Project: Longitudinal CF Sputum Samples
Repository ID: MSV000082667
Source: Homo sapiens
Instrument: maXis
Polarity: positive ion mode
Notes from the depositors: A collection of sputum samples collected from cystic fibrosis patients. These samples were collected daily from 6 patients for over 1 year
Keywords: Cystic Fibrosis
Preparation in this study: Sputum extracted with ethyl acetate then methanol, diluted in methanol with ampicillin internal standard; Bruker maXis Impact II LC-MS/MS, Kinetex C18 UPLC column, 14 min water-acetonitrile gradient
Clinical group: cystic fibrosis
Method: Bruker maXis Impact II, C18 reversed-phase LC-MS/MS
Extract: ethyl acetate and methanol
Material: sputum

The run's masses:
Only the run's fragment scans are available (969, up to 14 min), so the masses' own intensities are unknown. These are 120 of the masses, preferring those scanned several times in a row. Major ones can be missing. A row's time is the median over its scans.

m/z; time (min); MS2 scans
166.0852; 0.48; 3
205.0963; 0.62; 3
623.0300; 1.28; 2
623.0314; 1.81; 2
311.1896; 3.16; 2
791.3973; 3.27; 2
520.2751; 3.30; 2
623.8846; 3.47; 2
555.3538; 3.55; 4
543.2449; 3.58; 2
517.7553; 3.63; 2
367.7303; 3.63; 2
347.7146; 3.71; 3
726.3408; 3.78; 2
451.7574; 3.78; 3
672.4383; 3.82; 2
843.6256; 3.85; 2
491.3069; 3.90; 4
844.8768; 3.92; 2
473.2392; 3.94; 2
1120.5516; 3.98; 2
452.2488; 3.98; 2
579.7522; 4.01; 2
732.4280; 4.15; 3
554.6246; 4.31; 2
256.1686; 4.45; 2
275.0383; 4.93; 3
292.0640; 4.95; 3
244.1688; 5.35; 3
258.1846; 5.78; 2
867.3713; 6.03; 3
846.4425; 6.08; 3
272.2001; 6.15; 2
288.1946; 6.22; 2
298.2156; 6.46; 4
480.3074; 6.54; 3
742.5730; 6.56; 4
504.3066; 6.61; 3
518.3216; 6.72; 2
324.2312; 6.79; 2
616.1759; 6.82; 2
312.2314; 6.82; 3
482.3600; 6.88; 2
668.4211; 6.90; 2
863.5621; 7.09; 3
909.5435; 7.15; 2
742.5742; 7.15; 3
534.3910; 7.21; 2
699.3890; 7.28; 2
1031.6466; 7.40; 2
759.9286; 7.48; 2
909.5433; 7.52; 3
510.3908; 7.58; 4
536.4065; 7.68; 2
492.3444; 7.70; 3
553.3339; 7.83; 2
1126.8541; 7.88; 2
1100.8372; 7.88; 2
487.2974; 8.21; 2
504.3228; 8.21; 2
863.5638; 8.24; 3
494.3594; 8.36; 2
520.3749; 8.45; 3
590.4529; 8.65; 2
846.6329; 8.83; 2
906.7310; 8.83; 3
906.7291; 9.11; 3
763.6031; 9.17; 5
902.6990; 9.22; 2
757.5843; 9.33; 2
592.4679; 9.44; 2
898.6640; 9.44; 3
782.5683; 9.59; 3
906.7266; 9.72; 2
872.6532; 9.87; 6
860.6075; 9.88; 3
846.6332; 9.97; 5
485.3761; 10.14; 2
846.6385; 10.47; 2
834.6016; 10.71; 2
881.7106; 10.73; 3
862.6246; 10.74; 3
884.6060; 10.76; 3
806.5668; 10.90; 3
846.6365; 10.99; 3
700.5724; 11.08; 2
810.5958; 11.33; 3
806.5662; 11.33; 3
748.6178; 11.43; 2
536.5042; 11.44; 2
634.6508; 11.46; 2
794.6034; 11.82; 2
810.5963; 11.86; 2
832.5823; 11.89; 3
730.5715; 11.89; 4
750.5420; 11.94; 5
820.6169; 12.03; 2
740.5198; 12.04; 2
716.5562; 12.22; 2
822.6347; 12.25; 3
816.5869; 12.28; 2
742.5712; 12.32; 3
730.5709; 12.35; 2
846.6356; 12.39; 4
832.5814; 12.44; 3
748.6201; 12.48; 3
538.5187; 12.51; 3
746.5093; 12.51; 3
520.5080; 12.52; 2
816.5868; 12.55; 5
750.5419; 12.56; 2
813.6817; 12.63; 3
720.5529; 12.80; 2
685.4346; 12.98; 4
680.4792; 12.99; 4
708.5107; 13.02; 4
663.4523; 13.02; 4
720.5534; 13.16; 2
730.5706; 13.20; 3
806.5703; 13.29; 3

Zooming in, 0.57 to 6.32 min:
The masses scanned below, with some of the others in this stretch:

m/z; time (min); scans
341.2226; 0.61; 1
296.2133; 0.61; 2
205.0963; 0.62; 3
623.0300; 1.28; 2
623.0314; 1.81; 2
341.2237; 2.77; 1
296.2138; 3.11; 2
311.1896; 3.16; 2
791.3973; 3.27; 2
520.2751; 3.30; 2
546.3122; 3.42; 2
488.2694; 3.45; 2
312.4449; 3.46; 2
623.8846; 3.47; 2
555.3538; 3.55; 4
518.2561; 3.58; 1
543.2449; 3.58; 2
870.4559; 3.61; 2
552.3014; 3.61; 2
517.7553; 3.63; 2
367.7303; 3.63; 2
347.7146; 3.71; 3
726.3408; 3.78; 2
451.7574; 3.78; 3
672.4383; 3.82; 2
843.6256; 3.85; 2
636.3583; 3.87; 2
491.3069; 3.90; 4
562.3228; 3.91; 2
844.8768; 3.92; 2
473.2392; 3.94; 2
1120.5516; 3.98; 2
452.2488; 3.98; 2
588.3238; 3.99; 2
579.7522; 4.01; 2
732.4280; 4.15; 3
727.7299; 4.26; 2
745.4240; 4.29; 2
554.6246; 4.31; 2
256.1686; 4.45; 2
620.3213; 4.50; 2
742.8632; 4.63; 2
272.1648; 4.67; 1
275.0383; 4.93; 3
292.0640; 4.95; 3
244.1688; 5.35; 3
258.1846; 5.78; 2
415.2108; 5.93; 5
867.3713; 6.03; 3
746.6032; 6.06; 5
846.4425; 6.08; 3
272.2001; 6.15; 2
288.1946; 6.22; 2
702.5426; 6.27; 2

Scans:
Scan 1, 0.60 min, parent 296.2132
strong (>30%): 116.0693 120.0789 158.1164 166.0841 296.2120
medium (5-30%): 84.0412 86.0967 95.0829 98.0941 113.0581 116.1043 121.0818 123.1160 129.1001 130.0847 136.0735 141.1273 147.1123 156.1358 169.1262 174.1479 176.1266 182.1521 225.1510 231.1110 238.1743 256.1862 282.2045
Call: Small ions: 123.1160 C9H15+, 120.0789 C8H10N+, 86.0967 C5H12N+.

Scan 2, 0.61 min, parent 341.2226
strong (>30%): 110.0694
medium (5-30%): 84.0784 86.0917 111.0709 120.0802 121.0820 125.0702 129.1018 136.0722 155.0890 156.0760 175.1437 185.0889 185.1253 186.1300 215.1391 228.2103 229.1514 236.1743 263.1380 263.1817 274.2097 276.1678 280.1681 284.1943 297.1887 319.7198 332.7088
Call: Small ions: 129.1018 C6H13N2O+, 125.0702 C6H9N2O+, 120.0802 C8H10N+.

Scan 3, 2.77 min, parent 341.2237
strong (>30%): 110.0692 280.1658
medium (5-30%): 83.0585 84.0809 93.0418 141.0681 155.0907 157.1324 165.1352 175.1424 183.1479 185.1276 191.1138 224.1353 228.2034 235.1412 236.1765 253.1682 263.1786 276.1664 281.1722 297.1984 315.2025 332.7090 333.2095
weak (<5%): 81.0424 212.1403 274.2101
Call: Small ions: 141.0681 C11H9+, 84.0809 C5H10N+.

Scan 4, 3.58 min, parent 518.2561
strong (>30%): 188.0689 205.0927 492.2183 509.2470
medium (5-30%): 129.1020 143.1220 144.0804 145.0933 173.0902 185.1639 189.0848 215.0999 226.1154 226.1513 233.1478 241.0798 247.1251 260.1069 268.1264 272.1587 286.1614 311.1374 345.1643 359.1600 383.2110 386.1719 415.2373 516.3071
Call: Small ions: 173.0902 C7H13N2O3+, 144.0804 C10H10N+, 129.1020 C6H13N2O+.

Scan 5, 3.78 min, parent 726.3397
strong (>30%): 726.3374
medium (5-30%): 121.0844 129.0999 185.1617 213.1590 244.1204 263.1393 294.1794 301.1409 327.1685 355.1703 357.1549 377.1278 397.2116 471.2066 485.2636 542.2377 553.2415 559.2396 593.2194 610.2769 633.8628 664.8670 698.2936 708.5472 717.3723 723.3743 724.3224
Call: Formula only (level 4): C39H44FN7O6, [M+H]+.
Assigned peaks: 121.0844 C5H13O3+ | 213.1590 C11H21N2O2+ | 244.1204 C11H17FN2O3+• | 726.3374 C39H45FN7O6+ (precursor)

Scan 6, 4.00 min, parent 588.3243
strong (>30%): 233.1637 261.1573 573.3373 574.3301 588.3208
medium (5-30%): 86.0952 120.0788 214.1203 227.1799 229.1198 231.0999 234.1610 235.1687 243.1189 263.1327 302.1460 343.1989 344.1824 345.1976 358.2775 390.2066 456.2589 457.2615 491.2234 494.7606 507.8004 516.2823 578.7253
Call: Small ions: 86.0952 C5H12N+.

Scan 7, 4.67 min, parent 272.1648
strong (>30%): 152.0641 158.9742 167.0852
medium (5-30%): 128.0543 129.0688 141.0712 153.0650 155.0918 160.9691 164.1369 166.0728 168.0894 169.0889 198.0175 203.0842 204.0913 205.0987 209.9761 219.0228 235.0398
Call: Ion formula C17H22NO2+; adduct and structure open. This scan alone may not settle the call. Some main peaks are unassigned, so the spectrum may be mixed.

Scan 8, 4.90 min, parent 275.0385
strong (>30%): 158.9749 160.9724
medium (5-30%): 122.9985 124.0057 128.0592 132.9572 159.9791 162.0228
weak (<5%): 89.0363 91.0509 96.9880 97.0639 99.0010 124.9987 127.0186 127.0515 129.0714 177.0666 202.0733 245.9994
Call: Ion formula probably C16H13Cl2+.
Assigned peaks: 122.9985 C7H4Cl+ | 124.0057 C7H5Cl+• | 158.9749 C7H5Cl2+

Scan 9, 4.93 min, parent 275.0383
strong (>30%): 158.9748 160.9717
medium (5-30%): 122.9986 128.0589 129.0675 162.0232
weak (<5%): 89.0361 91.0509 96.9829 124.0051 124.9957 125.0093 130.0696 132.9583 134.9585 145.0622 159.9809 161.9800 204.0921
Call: Ion formula probably C16H13Cl2+. This scan alone may not settle the call.
Assigned peaks: 122.9986 C7H4Cl+ | 158.9748 C7H5Cl2+

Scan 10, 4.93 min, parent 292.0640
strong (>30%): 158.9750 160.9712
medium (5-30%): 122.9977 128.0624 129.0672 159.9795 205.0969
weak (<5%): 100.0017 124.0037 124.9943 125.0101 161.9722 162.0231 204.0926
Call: Ranked ion formulas (unconfirmed): C10H14NO9+ 0.09.

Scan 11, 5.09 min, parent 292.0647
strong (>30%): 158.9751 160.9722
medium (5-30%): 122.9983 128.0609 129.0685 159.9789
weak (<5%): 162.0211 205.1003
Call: Ion formula C16H16Cl2N+; adduct and structure open. Class: Tetralins.
Assigned peaks: 122.9983 C7H4Cl+ | 129.0685 C10H9+ | 158.9751 C7H5Cl2+

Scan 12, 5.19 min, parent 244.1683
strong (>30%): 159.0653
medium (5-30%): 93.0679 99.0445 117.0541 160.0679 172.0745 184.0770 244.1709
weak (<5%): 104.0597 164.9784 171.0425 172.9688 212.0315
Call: Ion formula probably C16H22NO+. This scan alone may not settle the call. Some main peaks are unassigned, so the spectrum may be mixed.

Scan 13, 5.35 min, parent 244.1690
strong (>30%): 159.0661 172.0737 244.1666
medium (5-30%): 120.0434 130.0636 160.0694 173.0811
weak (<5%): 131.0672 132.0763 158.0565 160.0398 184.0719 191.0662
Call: Ion C16H22NO+, likely [M+H]+ of C16H21NO; structure open. This scan alone may not settle the call.
Chance of each structure for C16H21NO [M+H]+: HHQ, CCCCCCCc1cc(=O)c2ccccc2[nH]1 0.29 | 2-(5-methylhexyl)-1H-quinolin-4-one, CC(C)CCCCc1cc(=O)c2ccccc2[nH]1 0.08 | none of these 0.63
Assigned peaks: 120.0434 C7H6NO+ | 130.0636 C9H8N+ | 159.0661 C10H9NO+• | 172.0737 C11H10NO+ (loss of C5H12) | 244.1666 C16H22NO+ (precursor)

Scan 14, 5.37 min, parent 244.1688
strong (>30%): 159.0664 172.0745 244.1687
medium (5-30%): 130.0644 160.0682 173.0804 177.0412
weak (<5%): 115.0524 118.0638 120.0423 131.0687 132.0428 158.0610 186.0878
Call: C16H21NO, seen as [M+H]+; assigned to HHQ, CCCCCCCc1cc(=O)c2ccccc2[nH]1. Class: Quinolines and derivatives.
Chance of each structure for C16H21NO [M+H]+: HHQ, CCCCCCCc1cc(=O)c2ccccc2[nH]1 0.98 | none of these 0.02
Assigned peaks: 130.0644 C9H8N+ | 159.0664 C10H9NO+• | 172.0745 C11H10NO+ (loss of C5H12) | 244.1687 C16H22NO+ (precursor)

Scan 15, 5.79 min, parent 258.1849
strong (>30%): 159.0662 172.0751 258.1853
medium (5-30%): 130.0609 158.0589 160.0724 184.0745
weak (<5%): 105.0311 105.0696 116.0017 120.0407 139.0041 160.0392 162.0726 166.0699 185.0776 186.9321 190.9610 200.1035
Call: [M+H]+ of C17H23NO; best candidate, uncertain: 2-n-octyl-4-hydroxyquinoline, CCCCCCCCc1cc(=O)c2ccccc2[nH]1. Class: Quinolines and derivatives. This scan alone may not settle the call.
Chance of each structure for C17H23NO [M+H]+: 2-n-octyl-4-hydroxyquinoline, CCCCCCCCc1cc(=O)c2ccccc2[nH]1 0.63 | 2-(6-methylheptyl)-1H-quinolin-4-one, CC(C)CCCCCc1cc(=O)c2ccccc2[nH]1 0.03 | none of these 0.34
Assigned peaks: 158.0589 C10H8NO+ | 159.0662 C10H9NO+• | 172.0751 C11H10NO+ (loss of C6H14) | 258.1853 C17H24NO+ (precursor)

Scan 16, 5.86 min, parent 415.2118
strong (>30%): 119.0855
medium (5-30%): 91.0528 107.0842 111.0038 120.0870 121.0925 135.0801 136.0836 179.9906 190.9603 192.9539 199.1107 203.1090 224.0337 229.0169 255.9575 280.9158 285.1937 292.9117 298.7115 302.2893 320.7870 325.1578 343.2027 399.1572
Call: Ion formula probably C24H31O6+.
Assigned peaks: 91.0528 C7H7+ | 107.0842 C8H11+ | 119.0855 C9H11+ | 135.0801 C9H11O+ | 199.1107 C14H15O+ | 325.1578 C24H21O+

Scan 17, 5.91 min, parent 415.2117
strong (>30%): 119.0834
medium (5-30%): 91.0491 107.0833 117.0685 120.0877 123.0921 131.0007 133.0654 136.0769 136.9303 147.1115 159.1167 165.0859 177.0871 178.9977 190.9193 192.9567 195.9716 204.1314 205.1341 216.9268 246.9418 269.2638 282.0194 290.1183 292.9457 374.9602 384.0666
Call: Ion formula probably C24H31O6+. Some main peaks are unassigned, so the spectrum may be mixed.

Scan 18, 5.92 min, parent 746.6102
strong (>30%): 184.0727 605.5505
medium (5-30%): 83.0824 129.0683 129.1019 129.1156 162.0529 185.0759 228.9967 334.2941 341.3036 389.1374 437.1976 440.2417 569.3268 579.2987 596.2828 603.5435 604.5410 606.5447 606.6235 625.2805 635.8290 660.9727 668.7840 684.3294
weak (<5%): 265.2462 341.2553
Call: Small ions: 129.1019 C6H13N2O+, 129.0683 C10H9+.

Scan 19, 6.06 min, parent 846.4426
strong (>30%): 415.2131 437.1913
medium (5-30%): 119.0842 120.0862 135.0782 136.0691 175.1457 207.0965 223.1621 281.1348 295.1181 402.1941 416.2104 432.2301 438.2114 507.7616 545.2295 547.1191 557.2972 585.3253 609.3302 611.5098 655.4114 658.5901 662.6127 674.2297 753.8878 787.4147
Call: Ion C48H64NO12+, likely [2M+NH4]+ of C24H30O6; structure open. This ion alone may not settle the call.
Assigned peaks: 119.0842 C9H11+ | 281.1348 C15H21O5+ | 402.1941 C15H32NO11+ | 415.2131 C17H35O11+ | 416.2104 C16H34NO11+ | 432.2301 C31H30NO+ | 437.1913 C26H29O6+ | 438.2114 C22H32NO8+ | 547.1191 C29H23O11+ | 655.4114 C46H55O3+

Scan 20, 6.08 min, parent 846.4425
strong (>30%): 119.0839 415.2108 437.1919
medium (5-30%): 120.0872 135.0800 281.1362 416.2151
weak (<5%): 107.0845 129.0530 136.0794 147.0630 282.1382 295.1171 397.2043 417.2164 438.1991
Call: Ion formula probably C48H64NO12+. This ion alone may not settle the call.
Assigned peaks: 119.0839 C9H11+ | 129.0530 C6H9O3+ | 135.0800 C9H11O+ | 281.1362 C15H21O5+ | 437.1919 C26H29O6+

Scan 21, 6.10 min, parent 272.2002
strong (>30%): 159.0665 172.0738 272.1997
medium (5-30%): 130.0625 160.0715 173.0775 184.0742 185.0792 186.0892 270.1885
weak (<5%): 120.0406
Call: Ion C18H26NO+, likely [M+H]+ of C18H25NO; structure open. This scan alone may not settle the call.
Chance of each structure for C18H25NO [M+H]+: 2-Nonylquinolin-4(1h)-One, CCCCCCCCCc1cc(=O)c2ccccc2[nH]1 0.14 | none of these 0.86
Assigned peaks: 159.0665 C10H9NO+• | 172.0738 C11H10NO+ | 186.0892 C12H12NO+ (loss of C6H14) | 272.1997 C18H26NO+ (precursor)

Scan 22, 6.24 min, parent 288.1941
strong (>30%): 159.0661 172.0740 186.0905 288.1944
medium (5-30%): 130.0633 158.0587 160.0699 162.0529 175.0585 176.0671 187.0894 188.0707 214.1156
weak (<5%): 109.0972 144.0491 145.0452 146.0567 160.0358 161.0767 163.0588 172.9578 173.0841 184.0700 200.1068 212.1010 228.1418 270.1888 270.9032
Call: Ion formula C18H26NO2+; adduct and structure open. Class: Quinolines and derivatives.
Assigned peaks: 130.0633 C9H8N+ | 158.0587 C10H8NO+ | 159.0661 C10H9NO+• | 162.0529 C9H8NO2+ | 172.0740 C11H10NO+ | 186.0905 C12H12NO+ | 288.1944 C18H26NO2+ (precursor)

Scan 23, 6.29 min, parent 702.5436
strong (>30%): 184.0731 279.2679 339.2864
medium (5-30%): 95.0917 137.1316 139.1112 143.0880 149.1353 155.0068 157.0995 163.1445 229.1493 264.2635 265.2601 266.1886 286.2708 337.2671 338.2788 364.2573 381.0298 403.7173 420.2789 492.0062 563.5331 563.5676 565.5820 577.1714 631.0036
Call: Ion formula probably C39H77NO7P+.

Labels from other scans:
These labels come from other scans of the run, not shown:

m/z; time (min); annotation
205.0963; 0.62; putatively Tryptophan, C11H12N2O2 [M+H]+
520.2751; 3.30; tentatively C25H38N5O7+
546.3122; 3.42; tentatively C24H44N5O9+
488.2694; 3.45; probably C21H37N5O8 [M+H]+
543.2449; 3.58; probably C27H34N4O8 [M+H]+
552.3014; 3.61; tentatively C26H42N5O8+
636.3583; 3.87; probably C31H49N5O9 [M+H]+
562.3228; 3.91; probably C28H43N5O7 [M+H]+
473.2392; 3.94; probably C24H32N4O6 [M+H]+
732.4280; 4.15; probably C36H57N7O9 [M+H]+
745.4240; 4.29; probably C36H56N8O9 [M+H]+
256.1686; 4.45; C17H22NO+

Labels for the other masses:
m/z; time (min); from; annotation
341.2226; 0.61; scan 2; unknown
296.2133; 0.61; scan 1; unknown
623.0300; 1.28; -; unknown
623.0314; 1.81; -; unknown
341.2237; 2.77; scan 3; unknown
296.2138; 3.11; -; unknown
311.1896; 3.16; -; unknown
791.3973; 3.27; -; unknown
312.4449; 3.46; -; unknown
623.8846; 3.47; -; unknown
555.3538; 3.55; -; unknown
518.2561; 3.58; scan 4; unknown
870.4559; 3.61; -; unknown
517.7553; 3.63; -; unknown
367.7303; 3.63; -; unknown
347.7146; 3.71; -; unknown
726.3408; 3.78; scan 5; probably C39H44FN7O6 [M+H]+
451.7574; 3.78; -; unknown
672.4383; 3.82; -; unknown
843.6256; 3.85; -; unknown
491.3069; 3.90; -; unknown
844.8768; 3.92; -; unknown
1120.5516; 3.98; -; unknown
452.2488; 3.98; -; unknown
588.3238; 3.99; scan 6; unknown
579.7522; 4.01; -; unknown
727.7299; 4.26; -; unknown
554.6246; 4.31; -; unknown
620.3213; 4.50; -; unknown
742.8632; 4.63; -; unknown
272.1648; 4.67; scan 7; probably C17H22NO2+ (the spectrum may be mixed)
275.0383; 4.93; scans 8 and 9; tentatively C16H13Cl2+
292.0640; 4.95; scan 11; C16H16Cl2N+
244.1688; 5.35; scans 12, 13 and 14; HHQ, C16H21NO [M+H]+
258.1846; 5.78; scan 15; tentatively 2-n-octyl-4-hydroxyquinoline, C17H23NO [M+H]+
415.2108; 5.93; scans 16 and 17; tentatively C24H31O6+
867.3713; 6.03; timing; probably [2M+K]+ of the molecule that gives 846.4425 (C24H30O6)
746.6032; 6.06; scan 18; unknown
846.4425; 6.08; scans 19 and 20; probably C24H30O6 [2M+NH4]+
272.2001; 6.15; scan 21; probably C18H25NO [M+H]+
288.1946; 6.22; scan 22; C18H26NO2+
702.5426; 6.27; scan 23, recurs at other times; tentatively C39H77NO7P+ (perhaps background, or a peak's tail)

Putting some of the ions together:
- At 6.08 min, 2 masses probably come from one molecule, C24H30O6: 846.4425 [2M+NH4]+ and 867.3713 [2M+K]+.